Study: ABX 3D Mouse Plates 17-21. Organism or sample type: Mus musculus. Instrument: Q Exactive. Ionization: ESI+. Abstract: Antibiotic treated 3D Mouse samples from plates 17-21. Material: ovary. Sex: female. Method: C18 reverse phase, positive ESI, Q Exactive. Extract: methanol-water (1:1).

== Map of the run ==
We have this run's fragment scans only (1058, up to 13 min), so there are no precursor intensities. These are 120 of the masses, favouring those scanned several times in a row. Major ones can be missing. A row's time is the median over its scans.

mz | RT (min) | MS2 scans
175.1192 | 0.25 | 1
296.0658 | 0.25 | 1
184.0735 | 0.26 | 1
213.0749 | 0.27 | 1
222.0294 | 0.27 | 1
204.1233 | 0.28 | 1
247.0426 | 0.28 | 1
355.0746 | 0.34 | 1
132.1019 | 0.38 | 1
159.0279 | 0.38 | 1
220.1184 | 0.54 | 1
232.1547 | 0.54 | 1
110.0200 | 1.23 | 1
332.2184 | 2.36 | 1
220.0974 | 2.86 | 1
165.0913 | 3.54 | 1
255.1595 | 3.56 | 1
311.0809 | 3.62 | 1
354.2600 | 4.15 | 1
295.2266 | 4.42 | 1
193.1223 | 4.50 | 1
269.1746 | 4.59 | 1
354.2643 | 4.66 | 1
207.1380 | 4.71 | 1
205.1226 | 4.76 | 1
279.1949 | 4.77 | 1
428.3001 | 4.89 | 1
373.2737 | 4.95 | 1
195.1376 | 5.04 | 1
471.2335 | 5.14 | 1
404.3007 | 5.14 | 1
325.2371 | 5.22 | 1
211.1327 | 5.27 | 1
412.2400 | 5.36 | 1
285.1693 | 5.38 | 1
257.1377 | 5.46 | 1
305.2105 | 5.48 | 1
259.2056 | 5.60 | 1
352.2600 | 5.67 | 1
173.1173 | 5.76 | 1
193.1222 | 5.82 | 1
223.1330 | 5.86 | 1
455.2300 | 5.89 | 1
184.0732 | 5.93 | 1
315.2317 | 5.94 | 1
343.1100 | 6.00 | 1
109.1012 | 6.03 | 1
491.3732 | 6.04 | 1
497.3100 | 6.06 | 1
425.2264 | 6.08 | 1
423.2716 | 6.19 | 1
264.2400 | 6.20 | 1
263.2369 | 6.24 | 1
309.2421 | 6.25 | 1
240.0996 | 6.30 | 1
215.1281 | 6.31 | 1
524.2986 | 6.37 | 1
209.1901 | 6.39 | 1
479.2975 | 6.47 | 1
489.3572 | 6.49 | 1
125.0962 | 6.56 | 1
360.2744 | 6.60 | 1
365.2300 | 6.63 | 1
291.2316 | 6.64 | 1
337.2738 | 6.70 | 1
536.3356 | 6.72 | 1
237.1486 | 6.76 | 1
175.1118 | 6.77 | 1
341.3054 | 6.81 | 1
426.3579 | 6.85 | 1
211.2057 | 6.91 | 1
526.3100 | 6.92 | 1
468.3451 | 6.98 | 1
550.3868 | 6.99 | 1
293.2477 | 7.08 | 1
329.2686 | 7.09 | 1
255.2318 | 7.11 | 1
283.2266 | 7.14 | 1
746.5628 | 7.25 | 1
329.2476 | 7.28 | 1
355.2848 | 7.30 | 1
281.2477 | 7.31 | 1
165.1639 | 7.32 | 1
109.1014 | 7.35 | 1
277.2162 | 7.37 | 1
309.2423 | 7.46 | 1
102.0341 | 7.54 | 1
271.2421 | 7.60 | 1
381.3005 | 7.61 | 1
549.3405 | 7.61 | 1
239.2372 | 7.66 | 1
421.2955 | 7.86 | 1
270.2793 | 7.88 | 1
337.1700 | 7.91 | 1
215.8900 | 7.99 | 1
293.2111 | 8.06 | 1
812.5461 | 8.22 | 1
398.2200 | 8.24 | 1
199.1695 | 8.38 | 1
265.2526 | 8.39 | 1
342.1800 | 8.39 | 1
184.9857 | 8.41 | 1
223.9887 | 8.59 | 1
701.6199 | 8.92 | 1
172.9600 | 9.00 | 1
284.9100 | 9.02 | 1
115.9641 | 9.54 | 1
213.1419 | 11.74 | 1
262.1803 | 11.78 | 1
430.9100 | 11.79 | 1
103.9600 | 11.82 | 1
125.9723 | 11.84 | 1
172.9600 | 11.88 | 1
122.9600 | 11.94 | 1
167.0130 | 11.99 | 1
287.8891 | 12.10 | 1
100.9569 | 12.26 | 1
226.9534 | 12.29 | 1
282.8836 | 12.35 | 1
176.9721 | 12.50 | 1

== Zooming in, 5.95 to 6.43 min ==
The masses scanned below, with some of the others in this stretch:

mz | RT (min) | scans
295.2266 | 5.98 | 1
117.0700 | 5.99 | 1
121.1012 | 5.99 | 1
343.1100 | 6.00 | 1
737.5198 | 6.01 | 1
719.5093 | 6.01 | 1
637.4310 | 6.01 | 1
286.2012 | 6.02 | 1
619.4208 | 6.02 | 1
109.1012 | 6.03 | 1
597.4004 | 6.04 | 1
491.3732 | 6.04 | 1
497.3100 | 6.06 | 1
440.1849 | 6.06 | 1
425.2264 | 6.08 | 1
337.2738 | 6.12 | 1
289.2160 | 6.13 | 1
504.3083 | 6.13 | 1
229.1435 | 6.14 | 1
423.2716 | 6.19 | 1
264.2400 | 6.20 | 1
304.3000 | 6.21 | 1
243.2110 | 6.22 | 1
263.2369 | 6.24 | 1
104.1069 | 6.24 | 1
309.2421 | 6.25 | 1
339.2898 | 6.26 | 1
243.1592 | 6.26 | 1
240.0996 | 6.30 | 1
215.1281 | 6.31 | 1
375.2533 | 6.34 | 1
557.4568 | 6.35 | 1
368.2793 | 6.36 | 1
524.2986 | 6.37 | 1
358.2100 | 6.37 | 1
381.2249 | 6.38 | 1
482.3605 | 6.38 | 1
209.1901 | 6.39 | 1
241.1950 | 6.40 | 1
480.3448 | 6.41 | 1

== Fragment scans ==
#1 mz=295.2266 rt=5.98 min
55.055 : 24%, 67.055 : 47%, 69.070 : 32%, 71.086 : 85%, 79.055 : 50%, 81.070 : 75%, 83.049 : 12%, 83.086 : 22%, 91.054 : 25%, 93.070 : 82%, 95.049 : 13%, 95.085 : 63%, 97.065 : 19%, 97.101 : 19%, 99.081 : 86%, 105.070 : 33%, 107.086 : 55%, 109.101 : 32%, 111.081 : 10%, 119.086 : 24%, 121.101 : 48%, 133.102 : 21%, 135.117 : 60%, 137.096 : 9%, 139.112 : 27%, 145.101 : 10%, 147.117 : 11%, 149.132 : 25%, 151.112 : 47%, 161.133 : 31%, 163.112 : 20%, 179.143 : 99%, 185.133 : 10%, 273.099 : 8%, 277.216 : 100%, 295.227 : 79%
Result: The ion is C18H31O3+. Likely class: Fatty Acyls.
Assigned peaks: 295.227 C18H31O3+ precursor | 277.216 C18H29O2+ | 179.143 C12H19O+ | 163.112 C11H15O+ | 161.133 C12H17+ | 151.112 C10H15O+ | 149.132 C11H17+ | 147.117 C11H15+ | 145.101 C11H13+ | 139.112 C9H15O+ | 137.096 C9H13O+ | 135.117 C10H15+ | 133.102 C10H13+ | 121.101 C9H13+ | 119.086 C9H11+ | 111.081 C7H11O+ | 109.101 C8H13+ | 107.086 C8H11+ | 105.070 C8H9+ | 99.081 C6H11O+ | 97.101 C7H13+ | 97.065 C6H9O+ | 95.085 C7H11+ | 95.049 C6H7O+ | 93.070 C7H9+ | 91.054 C7H7+ | 83.086 C6H11+ | 83.049 C5H7O+ | 81.070 C6H9+ | 79.055 C6H7+ | 71.086 C5H11+ | 69.070 C5H9+ | 67.055 C5H7+ | 55.055 C4H7+

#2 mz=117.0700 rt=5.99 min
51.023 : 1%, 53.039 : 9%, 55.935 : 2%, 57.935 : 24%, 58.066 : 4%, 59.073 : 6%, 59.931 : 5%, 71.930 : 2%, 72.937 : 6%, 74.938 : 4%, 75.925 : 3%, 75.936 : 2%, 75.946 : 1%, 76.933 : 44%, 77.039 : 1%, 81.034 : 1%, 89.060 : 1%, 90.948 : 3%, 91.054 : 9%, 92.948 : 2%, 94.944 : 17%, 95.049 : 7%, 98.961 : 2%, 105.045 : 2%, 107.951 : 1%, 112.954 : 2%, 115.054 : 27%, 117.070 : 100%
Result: The ion is C9H9+. Possibly formed in the source.

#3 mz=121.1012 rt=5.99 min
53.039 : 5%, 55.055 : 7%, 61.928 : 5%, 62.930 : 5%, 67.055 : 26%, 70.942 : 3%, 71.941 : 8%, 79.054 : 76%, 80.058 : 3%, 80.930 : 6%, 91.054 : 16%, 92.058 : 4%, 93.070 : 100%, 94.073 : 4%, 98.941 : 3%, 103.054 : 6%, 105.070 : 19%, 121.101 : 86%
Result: The ion is C9H13+.
Possible structures for C9H14O [M+H-H2O]+ (probability): 0.06 cyclonona-2,6-dien-1-ol, OC1C=CCCC=CCC1 | 0.03 nona-3,5,7-trien-2-ol, CC=CC=CC=CC(C)O | 0.91 none of these
Assigned peaks: 121.101 C9H13+ precursor | 105.070 C8H9+ | 93.070 C7H9+ | 91.054 C7H7+ | 79.054 C6H7+ | 67.055 C5H7+ | 55.055 C4H7+ | 53.039 C4H5+

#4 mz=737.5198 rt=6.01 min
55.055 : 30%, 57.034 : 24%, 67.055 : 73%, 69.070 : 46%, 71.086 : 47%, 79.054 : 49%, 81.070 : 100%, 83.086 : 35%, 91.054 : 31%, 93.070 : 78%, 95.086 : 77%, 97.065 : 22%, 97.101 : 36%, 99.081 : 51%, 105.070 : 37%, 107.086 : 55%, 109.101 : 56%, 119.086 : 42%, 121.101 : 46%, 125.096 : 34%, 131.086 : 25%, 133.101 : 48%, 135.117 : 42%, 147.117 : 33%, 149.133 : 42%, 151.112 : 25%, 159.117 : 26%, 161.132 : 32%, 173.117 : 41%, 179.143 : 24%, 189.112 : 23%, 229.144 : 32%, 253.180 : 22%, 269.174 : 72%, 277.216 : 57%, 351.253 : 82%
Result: The ion is C42H73O10+.
Assigned peaks: 351.253 C21H35O4+ | 277.216 C18H29O2+ | 269.174 C15H25O4+ | 253.180 C15H25O3+ | 229.144 C12H21O4+ | 189.112 C9H17O4+ | 179.143 C12H19O+ | 173.117 C9H17O3+ | 161.132 C12H17+ | 159.117 C12H15+ | 151.112 C10H15O+ | 149.133 C11H17+ | 147.117 C11H15+ | 135.117 C10H15+ | 133.101 C10H13+ | 131.086 C10H11+ | 125.096 C8H13O+ | 121.101 C9H13+ | 119.086 C9H11+ | 109.101 C8H13+ | 107.086 C8H11+ | 105.070 C8H9+ | 99.081 C6H11O+ | 97.101 C7H13+ | 97.065 C6H9O+ | 95.086 C7H11+ | 93.070 C7H9+ | 91.054 C7H7+ | 83.086 C6H11+ | 81.070 C6H9+ | 79.054 C6H7+ | 71.086 C5H11+ | 69.070 C5H9+ | 67.055 C5H7+ | 57.034 C3H5O+ | 55.055 C4H7+

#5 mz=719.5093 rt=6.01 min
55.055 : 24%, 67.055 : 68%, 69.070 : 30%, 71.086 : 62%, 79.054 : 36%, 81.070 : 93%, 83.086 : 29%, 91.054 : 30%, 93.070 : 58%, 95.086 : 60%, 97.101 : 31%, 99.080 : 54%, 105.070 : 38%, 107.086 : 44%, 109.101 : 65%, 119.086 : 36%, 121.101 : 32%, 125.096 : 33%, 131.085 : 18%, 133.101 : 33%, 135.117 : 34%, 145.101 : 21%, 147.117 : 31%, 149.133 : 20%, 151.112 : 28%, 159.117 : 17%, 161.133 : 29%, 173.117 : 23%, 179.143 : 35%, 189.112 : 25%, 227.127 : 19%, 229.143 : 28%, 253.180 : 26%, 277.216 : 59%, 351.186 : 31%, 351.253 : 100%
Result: The ion is C42H71O9+. This ion alone may not settle the call.
Assigned peaks: 351.253 C21H35O4+ | 277.216 C18H29O2+ | 253.180 C15H25O3+ | 229.143 C12H21O4+ | 227.127 C12H19O4+ | 189.112 C9H17O4+ | 179.143 C12H19O+ | 173.117 C9H17O3+ | 161.133 C12H17+ | 159.117 C12H15+ | 151.112 C10H15O+ | 149.133 C11H17+ | 147.117 C11H15+ | 145.101 C11H13+ | 135.117 C10H15+ | 133.101 C10H13+ | 131.085 C10H11+ | 125.096 C8H13O+ | 121.101 C9H13+ | 119.086 C9H11+ | 109.101 C8H13+ | 107.086 C8H11+ | 105.070 C8H9+ | 99.080 C6H11O+ | 97.101 C7H13+ | 95.086 C7H11+ | 93.070 C7H9+ | 91.054 C7H7+ | 83.086 C6H11+ | 81.070 C6H9+ | 79.054 C6H7+ | 71.086 C5H11+ | 69.070 C5H9+ | 67.055 C5H7+ | 55.055 C4H7+

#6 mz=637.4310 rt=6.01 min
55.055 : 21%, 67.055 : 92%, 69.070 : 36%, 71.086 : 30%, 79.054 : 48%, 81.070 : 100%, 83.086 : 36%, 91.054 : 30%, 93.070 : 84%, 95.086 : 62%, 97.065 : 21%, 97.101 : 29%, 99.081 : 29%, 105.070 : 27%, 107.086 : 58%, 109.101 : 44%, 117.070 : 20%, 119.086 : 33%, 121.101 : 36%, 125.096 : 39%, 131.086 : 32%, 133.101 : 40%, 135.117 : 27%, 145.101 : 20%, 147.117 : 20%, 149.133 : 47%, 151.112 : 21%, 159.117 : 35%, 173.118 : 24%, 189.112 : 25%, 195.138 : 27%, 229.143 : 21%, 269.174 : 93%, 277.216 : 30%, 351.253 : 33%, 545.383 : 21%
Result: Tentative composition C36H61O9+. This ion alone may not settle the call.
Assigned peaks: 545.383 C33H53O6+ | 351.253 C21H35O4+ | 277.216 C18H29O2+ | 269.174 C15H25O4+ | 229.143 C12H21O4+ | 195.138 C12H19O2+ | 189.112 C9H17O4+ | 173.118 C9H17O3+ | 159.117 C12H15+ | 151.112 C10H15O+ | 149.133 C11H17+ | 147.117 C11H15+ | 145.101 C11H13+ | 135.117 C10H15+ | 133.101 C10H13+ | 131.086 C10H11+ | 125.096 C8H13O+ | 121.101 C9H13+ | 119.086 C9H11+ | 117.070 C9H9+ | 109.101 C8H13+ | 107.086 C8H11+ | 105.070 C8H9+ | 99.081 C6H11O+ | 97.101 C7H13+ | 97.065 C6H9O+ | 95.086 C7H11+ | 93.070 C7H9+ | 91.054 C7H7+ | 83.086 C6H11+ | 81.070 C6H9+ | 79.054 C6H7+ | 71.086 C5H11+ | 69.070 C5H9+ | 67.055 C5H7+ | 55.055 C4H7+

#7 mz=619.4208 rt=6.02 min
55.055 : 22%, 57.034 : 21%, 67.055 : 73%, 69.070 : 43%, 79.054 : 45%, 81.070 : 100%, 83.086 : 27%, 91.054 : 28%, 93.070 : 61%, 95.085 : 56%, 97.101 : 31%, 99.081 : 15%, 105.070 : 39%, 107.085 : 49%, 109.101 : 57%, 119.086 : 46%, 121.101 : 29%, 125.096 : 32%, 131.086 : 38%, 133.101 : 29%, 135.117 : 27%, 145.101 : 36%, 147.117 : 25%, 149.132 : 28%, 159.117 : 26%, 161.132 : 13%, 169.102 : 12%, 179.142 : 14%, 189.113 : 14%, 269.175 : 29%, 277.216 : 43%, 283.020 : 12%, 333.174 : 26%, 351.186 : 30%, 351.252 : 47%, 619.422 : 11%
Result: The ion is C36H59O8+.
Assigned peaks: 619.422 C36H59O8+ precursor | 277.216 C18H29O2+ | 269.175 C15H25O4+ | 189.113 C9H17O4+ | 179.142 C12H19O+ | 169.102 C13H13+ | 161.132 C12H17+ | 159.117 C12H15+ | 149.132 C11H17+ | 147.117 C11H15+ | 145.101 C11H13+ | 135.117 C10H15+ | 133.101 C10H13+ | 131.086 C10H11+ | 125.096 C8H13O+ | 121.101 C9H13+ | 119.086 C9H11+ | 109.101 C8H13+ | 107.085 C8H11+ | 105.070 C8H9+ | 99.081 C6H11O+ | 97.101 C7H13+ | 95.085 C7H11+ | 93.070 C7H9+ | 91.054 C7H7+ | 83.086 C6H11+ | 81.070 C6H9+ | 79.054 C6H7+ | 69.070 C5H9+ | 67.055 C5H7+ | 57.034 C3H5O+ | 55.055 C4H7+

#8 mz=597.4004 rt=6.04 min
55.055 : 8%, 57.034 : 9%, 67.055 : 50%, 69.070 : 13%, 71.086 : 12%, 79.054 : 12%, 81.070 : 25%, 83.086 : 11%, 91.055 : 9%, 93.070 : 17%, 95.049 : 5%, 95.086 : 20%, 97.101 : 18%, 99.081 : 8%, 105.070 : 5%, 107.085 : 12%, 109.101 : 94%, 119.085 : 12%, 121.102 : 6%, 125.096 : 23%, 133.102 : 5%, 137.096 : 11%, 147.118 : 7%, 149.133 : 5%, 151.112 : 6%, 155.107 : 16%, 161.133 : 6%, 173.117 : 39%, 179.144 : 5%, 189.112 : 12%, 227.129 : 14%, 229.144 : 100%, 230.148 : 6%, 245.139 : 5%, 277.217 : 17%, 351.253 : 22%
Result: The ion is C33H57O9+.
Assigned peaks: 351.253 C21H35O4+ | 277.217 C18H29O2+ | 245.139 C12H21O5+ | 229.144 C12H21O4+ | 227.129 C12H19O4+ | 189.112 C9H17O4+ | 179.144 C12H19O+ | 173.117 C9H17O3+ | 161.133 C12H17+ | 155.107 C9H15O2+ | 151.112 C10H15O+ | 149.133 C11H17+ | 147.118 C11H15+ | 137.096 C9H13O+ | 133.102 C10H13+ | 125.096 C8H13O+ | 121.102 C9H13+ | 119.085 C9H11+ | 109.101 C8H13+ | 107.085 C8H11+ | 105.070 C8H9+ | 99.081 C6H11O+ | 97.101 C7H13+ | 95.086 C7H11+ | 95.049 C6H7O+ | 93.070 C7H9+ | 91.055 C7H7+ | 83.086 C6H11+ | 81.070 C6H9+ | 79.054 C6H7+ | 71.086 C5H11+ | 69.070 C5H9+ | 67.055 C5H7+ | 57.034 C3H5O+ | 55.055 C4H7+

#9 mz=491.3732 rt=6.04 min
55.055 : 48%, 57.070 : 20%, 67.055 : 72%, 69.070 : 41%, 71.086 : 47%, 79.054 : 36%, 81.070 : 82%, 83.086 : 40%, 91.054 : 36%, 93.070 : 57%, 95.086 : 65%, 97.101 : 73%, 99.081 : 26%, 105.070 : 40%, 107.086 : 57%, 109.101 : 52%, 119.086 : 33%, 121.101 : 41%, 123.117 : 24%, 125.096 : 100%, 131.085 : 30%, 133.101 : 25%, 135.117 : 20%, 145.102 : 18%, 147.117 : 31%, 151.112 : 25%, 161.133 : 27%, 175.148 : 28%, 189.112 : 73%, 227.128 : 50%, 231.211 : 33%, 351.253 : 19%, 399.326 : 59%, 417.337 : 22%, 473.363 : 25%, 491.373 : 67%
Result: The ion is C30H51O5+.
Assigned peaks: 491.373 C30H51O5+ precursor | 473.363 C30H49O4+ | 417.337 C27H45O3+ | 399.326 C27H43O2+ | 351.253 C21H35O4+ | 231.211 C17H27+ | 227.128 C12H19O4+ | 189.112 C9H17O4+ | 175.148 C13H19+ | 161.133 C12H17+ | 151.112 C10H15O+ | 147.117 C11H15+ | 145.102 C11H13+ | 135.117 C10H15+ | 133.101 C10H13+ | 131.085 C10H11+ | 125.096 C8H13O+ | 123.117 C9H15+ | 121.101 C9H13+ | 119.086 C9H11+ | 109.101 C8H13+ | 107.086 C8H11+ | 105.070 C8H9+ | 99.081 C6H11O+ | 97.101 C7H13+ | 95.086 C7H11+ | 93.070 C7H9+ | 91.054 C7H7+ | 83.086 C6H11+ | 81.070 C6H9+ | 79.054 C6H7+ | 71.086 C5H11+ | 69.070 C5H9+ | 67.055 C5H7+ | 57.070 C4H9+ | 55.055 C4H7+

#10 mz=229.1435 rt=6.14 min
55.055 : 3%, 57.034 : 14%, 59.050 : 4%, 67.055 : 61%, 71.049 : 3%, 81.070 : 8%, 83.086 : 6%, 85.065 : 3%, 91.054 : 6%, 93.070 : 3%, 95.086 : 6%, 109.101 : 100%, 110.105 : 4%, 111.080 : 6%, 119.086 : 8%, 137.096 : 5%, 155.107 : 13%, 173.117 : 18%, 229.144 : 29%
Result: C12H21O4+; most likely C12H20O4 as [M+H]+. No structure assigned.
Assigned peaks: 229.144 C12H21O4+ precursor | 173.117 C9H17O3+ | 155.107 C9H15O2+ | 137.096 C9H13O+ | 119.086 C9H11+ | 111.080 C7H11O+ | 109.101 C8H13+ | 95.086 C7H11+ | 91.054 C7H7+ | 83.086 C6H11+ | 81.070 C6H9+ | 67.055 C5H7+ | 59.050 C3H7O+ | 57.034 C3H5O+

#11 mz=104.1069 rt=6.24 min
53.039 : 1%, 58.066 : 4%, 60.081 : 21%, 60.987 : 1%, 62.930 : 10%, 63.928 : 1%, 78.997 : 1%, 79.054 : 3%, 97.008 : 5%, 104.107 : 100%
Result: The ion is C5H14NO+. Likely class: Organonitrogen compounds. Possibly formed in the source.
Assigned peaks: 104.107 C5H14NO+ precursor | 60.081 C3H10N+ | 58.066 C3H8N+ | 53.039 C4H5+

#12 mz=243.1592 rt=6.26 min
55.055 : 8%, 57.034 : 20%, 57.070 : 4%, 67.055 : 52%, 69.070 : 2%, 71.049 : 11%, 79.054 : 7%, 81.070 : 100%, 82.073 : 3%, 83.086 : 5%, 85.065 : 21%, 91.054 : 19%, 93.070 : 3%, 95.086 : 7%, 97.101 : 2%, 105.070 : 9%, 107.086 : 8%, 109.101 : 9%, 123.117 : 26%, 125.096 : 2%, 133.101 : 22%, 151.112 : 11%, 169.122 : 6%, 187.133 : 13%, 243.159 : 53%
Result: The ion is C13H23O4+.
Possible structures for C13H22O4 [M+H]+ (probability): 0.08 O=C(CCCCCCCC1CO1)OCC1CO1 (in silico) | 0.92 none of these
Assigned peaks: 243.159 C13H23O4+ precursor | 187.133 C10H19O3+ | 169.122 C10H17O2+ | 151.112 C10H15O+ | 133.101 C10H13+ | 123.117 C9H15+ | 109.101 C8H13+ | 107.086 C8H11+ | 105.070 C8H9+ | 95.086 C7H11+ | 91.054 C7H7+ | 85.065 C5H9O+ | 83.086 C6H11+ | 81.070 C6H9+ | 79.054 C6H7+ | 71.049 C4H7O+ | 67.055 C5H7+ | 57.034 C3H5O+ | 55.055 C4H7+

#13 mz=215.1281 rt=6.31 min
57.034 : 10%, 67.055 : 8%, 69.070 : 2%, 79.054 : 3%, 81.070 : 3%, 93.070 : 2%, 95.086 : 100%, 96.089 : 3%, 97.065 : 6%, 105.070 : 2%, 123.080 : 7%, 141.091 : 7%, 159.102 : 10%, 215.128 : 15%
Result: C11H19O4+; most likely C11H18O4 as [M+H]+. No structure assigned.
Assigned peaks: 215.128 C11H19O4+ precursor | 159.102 C8H15O3+ | 141.091 C8H13O2+ | 123.080 C8H11O+ | 97.065 C6H9O+ | 95.086 C7H11+ | 67.055 C5H7+ | 57.034 C3H5O+

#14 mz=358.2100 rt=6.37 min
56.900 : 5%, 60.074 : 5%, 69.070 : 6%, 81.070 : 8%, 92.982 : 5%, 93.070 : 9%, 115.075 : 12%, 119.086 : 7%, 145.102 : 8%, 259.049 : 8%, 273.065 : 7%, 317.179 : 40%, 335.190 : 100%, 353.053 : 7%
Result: Fragments with one fitting formula: 119.086 C9H11+, 115.075 C6H11O2+, 93.070 C7H9+, 81.070 C6H9+, 69.070 C5H9+.

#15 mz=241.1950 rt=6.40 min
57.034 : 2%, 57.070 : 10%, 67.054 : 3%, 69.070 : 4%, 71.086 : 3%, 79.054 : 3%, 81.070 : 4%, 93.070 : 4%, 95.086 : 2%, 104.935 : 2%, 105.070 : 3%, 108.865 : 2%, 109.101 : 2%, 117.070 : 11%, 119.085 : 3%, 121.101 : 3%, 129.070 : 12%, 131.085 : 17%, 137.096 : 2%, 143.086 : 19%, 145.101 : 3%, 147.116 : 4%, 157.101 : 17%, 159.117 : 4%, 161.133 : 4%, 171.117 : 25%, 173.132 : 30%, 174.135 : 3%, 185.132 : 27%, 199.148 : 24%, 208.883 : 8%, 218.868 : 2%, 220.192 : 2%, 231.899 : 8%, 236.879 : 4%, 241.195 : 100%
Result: The ion is C18H25+.
Assigned peaks: 241.195 C18H25+ precursor | 199.148 C15H19+ | 185.132 C14H17+ | 173.132 C13H17+ | 171.117 C13H15+ | 161.133 C12H17+ | 159.117 C12H15+ | 157.101 C12H13+ | 147.116 C11H15+ | 145.101 C11H13+ | 143.086 C11H11+ | 131.085 C10H11+ | 129.070 C10H9+ | 121.101 C9H13+ | 119.085 C9H11+ | 117.070 C9H9+ | 109.101 C8H13+ | 105.070 C8H9+ | 95.086 C7H11+ | 93.070 C7H9+ | 81.070 C6H9+ | 79.054 C6H7+ | 71.086 C5H11+ | 69.070 C5H9+ | 67.054 C5H7+ | 57.070 C4H9+

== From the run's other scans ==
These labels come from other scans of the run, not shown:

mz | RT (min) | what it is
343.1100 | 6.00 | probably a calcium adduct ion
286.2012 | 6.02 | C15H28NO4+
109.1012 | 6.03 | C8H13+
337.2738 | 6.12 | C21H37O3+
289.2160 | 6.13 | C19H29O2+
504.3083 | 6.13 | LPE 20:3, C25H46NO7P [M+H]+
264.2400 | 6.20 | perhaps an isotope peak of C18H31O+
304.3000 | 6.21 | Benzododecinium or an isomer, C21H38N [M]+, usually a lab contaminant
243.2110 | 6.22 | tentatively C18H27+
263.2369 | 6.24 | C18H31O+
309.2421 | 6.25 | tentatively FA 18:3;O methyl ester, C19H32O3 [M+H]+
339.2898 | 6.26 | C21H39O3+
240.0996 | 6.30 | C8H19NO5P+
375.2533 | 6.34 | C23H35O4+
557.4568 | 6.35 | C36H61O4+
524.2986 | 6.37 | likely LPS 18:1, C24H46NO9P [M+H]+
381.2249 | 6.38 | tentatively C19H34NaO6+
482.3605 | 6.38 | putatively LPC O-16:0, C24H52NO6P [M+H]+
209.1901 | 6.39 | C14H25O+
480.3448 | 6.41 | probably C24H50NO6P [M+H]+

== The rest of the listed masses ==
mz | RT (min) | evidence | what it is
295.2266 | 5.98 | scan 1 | C18H31O3+
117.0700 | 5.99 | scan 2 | probably C9H9+
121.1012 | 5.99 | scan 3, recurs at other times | C9H13+ (perhaps background, or a peak's tail)
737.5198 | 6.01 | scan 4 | C42H73O10+
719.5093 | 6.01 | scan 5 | probably C42H71O9+
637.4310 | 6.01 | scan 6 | tentatively C36H61O9+
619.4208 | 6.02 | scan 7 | C36H59O8+
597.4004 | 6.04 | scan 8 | C33H57O9+
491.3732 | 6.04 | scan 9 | C30H51O5+
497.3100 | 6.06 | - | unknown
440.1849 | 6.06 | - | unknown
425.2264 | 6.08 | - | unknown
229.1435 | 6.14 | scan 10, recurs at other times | probably C12H20O4 [M+H]+ (perhaps background, or a peak's tail)
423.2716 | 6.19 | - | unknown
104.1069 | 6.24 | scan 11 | C5H14NO+
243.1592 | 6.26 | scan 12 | C13H23O4+
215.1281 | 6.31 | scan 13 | probably C11H18O4 [M+H]+
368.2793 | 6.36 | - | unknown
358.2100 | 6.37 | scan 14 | unknown
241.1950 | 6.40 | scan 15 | C18H25+